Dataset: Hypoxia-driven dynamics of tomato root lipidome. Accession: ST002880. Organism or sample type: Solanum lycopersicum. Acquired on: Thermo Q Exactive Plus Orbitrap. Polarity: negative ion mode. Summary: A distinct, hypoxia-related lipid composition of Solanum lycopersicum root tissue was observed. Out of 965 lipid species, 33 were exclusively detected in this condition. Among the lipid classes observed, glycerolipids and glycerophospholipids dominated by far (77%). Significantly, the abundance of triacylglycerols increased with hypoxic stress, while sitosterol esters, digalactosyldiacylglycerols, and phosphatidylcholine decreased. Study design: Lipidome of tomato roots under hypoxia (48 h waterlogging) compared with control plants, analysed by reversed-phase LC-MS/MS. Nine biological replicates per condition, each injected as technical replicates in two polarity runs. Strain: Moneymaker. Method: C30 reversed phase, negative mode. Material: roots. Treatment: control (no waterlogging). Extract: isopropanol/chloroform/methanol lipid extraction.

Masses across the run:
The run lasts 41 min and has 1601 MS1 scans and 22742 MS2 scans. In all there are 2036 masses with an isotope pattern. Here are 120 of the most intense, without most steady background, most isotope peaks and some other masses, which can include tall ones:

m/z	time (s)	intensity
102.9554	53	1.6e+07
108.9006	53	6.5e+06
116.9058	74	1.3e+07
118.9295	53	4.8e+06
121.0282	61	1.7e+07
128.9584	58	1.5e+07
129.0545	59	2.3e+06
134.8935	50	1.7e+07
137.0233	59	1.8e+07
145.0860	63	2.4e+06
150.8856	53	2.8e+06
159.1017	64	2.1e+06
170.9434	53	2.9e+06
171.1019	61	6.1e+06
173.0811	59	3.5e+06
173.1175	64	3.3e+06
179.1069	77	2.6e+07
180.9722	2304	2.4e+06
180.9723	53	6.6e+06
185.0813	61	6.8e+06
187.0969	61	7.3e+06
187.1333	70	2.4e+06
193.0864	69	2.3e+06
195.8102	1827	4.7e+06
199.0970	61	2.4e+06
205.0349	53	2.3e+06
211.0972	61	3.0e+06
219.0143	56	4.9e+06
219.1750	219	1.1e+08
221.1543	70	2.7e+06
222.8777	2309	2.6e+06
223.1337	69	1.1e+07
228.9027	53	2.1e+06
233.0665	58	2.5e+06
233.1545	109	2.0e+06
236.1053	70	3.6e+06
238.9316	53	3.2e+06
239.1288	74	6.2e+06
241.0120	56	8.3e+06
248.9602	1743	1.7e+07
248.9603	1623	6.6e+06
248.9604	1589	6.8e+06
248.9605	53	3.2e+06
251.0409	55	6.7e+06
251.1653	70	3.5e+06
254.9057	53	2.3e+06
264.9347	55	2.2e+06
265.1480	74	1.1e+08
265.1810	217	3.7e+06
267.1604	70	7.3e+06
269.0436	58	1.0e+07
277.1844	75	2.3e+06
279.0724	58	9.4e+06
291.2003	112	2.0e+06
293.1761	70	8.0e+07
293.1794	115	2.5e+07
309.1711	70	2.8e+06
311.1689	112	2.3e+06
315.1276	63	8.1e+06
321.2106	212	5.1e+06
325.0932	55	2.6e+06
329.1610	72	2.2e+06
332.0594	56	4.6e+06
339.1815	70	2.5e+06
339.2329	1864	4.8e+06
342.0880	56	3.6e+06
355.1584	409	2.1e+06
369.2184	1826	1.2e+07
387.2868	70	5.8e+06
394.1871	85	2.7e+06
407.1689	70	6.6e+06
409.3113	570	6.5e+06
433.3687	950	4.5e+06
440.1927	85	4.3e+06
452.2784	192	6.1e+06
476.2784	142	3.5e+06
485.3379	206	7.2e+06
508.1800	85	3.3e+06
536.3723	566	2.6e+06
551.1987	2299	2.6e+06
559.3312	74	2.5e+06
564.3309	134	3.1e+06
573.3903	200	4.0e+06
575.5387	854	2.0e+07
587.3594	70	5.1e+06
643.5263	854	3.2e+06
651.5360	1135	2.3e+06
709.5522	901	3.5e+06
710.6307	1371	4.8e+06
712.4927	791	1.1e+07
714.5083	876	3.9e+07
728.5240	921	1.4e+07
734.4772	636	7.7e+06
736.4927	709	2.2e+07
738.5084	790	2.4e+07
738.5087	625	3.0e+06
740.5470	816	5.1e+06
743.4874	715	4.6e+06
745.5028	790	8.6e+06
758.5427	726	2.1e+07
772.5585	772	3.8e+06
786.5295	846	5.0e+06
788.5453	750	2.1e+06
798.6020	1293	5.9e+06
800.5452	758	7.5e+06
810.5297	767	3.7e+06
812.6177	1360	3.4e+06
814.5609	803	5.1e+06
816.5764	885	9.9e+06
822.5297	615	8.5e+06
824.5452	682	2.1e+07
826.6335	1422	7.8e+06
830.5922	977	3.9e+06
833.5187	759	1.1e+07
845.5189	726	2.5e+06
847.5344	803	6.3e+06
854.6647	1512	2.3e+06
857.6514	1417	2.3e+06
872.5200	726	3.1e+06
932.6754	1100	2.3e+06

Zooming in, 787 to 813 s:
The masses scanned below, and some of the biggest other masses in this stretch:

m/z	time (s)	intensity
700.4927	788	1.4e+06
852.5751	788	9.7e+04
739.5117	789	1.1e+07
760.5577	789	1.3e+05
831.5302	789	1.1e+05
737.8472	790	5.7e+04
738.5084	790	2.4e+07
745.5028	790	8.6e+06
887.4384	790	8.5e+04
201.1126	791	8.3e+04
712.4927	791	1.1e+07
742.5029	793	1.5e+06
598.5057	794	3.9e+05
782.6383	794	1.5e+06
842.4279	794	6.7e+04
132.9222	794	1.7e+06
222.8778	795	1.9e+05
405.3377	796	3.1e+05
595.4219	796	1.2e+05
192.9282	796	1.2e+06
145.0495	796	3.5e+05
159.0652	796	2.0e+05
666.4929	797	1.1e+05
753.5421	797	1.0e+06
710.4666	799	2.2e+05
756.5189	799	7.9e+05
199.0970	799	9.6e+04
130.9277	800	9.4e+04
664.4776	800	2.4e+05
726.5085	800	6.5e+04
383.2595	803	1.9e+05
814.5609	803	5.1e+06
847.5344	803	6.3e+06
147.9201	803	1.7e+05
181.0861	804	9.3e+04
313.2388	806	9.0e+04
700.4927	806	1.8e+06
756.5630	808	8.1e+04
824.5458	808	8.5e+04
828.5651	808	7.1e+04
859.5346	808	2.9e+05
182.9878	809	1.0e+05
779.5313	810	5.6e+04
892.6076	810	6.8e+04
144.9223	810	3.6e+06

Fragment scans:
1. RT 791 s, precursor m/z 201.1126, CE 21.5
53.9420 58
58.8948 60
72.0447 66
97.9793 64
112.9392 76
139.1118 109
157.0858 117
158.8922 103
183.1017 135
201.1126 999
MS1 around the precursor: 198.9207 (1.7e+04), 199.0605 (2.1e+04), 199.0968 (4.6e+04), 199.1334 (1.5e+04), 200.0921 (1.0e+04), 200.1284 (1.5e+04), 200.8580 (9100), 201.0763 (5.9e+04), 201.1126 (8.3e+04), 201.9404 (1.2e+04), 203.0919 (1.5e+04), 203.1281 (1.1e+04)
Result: Tentative composition C10H17O4-. This scan alone may not settle the call.

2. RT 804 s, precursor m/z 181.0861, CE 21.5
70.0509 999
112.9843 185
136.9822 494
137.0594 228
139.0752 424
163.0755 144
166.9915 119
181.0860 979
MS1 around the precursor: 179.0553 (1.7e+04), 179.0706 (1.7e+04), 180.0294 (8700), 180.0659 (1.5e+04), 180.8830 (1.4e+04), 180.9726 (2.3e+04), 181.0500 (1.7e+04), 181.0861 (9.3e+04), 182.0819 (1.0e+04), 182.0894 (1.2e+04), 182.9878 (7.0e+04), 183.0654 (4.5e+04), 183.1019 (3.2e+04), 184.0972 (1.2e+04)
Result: Precursor loses H2O to 163.0755, C2H2O to 139.0752.

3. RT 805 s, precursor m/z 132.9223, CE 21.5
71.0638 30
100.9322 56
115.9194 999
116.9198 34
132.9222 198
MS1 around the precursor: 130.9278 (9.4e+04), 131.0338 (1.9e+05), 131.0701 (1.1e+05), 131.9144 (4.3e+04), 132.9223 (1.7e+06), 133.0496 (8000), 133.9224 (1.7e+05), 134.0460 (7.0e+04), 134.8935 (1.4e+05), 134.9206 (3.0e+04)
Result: Likely inorganic or metal-containing ion. This scan alone may not settle the call. Confidence 0.78.

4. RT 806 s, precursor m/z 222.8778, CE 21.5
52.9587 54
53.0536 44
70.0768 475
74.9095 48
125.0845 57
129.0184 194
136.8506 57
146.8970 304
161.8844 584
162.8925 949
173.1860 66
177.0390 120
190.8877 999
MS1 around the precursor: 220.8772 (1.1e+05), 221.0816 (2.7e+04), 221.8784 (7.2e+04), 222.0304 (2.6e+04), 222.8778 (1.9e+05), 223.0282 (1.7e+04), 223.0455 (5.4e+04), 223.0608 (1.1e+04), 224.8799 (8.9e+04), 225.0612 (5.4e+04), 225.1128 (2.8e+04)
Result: Likely inorganic or metal-containing ion. Confidence 0.80.

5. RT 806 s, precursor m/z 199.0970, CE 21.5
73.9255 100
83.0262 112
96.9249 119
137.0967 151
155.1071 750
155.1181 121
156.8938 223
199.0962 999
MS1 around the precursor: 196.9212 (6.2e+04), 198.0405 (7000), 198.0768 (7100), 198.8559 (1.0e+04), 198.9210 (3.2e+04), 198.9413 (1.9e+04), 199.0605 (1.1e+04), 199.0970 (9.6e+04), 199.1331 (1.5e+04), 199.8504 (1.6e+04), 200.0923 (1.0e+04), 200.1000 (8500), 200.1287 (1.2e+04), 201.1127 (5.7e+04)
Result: Precursor loses CO2 to 155.1071.

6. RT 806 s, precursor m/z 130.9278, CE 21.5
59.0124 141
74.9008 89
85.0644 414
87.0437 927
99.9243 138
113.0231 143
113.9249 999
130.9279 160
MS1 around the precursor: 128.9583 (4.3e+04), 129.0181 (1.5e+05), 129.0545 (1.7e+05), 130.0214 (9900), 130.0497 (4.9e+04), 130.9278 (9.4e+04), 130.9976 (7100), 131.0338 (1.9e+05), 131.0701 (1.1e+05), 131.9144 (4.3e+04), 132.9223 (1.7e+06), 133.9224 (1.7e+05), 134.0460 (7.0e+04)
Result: Likely inorganic or metal-containing ion. Confidence 0.80. The spectrum may be mixed.

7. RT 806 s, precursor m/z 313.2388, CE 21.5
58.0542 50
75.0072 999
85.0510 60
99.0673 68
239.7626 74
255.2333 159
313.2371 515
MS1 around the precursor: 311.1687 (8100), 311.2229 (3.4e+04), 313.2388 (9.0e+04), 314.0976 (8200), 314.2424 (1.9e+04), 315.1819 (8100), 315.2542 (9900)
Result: Likely formula C18H34O4 ([M-H]-, ion C18H33O4-). Some main peaks are unassigned, so the spectrum may be mixed.

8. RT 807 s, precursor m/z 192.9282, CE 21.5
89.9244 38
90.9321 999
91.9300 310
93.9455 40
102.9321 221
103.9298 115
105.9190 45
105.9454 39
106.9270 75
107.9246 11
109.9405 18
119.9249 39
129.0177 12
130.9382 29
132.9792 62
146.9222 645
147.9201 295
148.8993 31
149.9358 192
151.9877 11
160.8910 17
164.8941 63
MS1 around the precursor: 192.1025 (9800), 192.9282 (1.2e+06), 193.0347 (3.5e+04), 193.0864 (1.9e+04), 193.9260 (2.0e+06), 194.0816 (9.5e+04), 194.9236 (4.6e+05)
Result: Likely inorganic or metal-containing ion. Confidence 0.80.

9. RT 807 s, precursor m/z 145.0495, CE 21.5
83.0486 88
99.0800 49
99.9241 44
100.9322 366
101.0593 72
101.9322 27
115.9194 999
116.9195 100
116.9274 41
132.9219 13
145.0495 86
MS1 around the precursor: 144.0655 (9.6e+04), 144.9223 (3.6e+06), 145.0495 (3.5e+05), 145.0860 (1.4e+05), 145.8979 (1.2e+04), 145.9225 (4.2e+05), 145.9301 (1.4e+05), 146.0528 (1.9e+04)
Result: Likely inorganic or metal-containing ion. Confidence 0.80. The spectrum may be mixed.

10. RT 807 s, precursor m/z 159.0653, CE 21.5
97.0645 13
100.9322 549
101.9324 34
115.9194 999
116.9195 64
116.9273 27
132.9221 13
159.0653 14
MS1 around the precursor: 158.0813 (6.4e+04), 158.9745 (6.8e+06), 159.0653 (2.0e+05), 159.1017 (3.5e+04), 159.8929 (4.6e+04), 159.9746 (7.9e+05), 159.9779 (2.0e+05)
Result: Likely inorganic or metal-containing ion. Confidence 0.80. The spectrum may be mixed.

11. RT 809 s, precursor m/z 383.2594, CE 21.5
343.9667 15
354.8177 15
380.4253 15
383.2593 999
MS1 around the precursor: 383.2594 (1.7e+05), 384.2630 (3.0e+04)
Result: Tentative composition C25H35O3-. This scan alone may not settle the call.

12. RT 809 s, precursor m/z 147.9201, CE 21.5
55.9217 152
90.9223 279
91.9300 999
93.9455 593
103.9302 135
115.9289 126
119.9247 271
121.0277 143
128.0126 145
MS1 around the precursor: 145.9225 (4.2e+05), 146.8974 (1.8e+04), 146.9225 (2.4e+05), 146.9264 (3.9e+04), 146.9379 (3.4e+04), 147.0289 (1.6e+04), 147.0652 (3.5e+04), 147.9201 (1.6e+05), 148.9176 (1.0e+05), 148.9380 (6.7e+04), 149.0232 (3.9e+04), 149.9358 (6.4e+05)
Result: Likely inorganic or metal-containing ion. Confidence 0.80.

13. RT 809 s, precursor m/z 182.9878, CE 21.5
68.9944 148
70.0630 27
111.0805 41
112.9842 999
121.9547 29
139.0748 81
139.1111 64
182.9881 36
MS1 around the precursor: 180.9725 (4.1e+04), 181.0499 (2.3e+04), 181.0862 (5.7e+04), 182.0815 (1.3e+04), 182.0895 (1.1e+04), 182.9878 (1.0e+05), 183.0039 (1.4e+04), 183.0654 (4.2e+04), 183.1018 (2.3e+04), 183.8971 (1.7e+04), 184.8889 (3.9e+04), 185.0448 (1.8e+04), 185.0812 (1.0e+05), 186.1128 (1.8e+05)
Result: Likely inorganic or metal-containing ion. This scan alone may not settle the call. Confidence 0.78.

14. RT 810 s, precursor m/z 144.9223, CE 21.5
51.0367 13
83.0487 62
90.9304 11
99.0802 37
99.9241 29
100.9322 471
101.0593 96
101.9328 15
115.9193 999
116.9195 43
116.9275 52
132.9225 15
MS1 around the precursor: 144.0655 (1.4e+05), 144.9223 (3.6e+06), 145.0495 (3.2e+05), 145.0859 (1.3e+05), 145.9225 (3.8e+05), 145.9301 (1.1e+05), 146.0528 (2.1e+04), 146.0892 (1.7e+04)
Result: Likely inorganic or metal-containing ion. Confidence 0.80.

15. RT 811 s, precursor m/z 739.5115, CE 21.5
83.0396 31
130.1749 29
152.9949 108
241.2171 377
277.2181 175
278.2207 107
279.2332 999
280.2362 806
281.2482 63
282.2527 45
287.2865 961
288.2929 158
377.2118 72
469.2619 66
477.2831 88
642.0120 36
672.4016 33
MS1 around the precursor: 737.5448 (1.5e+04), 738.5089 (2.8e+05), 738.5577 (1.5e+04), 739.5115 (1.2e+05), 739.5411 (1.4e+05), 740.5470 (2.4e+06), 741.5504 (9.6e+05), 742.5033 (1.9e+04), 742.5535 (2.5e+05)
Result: [M-H]- of PE 36:4, C41H74NO8P. What was isolated is the M+1 isotope of that ion. Confidence 0.92. The spectrum may be mixed.

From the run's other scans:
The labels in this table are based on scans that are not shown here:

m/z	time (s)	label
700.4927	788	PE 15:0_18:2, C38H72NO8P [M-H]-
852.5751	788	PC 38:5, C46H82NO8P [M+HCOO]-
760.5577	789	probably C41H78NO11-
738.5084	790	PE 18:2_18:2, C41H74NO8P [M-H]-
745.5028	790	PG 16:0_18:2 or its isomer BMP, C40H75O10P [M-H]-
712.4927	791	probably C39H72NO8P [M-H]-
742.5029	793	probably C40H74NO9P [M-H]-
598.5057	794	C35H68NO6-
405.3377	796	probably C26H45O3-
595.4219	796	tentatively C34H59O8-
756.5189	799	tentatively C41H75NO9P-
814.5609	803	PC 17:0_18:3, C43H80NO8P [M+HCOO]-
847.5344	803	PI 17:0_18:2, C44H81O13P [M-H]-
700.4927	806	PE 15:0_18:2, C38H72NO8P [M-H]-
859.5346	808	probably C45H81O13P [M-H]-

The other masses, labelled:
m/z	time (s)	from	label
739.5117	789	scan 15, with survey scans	probably an isotope peak of 738.5084
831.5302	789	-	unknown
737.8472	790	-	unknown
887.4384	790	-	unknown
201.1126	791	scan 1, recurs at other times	tentatively C10H17O4- (perhaps background, or a peak's tail)
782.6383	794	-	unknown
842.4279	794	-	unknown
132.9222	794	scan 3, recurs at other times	probably an inorganic or metal-containing ion (perhaps background, or a peak's tail)
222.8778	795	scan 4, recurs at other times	probably an inorganic or metal-containing ion (perhaps background, or a peak's tail)
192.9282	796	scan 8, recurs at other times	probably an inorganic or metal-containing ion (perhaps background, or a peak's tail)
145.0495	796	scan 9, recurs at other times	probably an inorganic or metal-containing ion (perhaps background, or a peak's tail)
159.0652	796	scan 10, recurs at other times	probably an inorganic or metal-containing ion (perhaps background, or a peak's tail)
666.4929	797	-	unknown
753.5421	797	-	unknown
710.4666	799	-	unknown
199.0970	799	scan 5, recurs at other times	unknown (perhaps background, or a peak's tail)
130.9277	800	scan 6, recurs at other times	probably an inorganic or metal-containing ion (perhaps background, or a peak's tail)
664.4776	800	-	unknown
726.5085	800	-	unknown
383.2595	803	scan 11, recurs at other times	tentatively C25H35O3- (perhaps background, or a peak's tail)
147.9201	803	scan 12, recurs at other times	probably an inorganic or metal-containing ion (perhaps background, or a peak's tail)
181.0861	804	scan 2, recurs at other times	unknown (perhaps background, or a peak's tail)
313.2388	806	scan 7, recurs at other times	probably C18H34O4 [M-H]- (the spectrum may be mixed) (perhaps background, or a peak's tail)
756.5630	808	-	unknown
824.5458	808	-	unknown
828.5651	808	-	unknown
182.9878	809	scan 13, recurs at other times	probably an inorganic or metal-containing ion (perhaps background, or a peak's tail)
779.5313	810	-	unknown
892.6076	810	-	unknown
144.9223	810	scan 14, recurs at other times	probably an inorganic or metal-containing ion (perhaps background, or a peak's tail)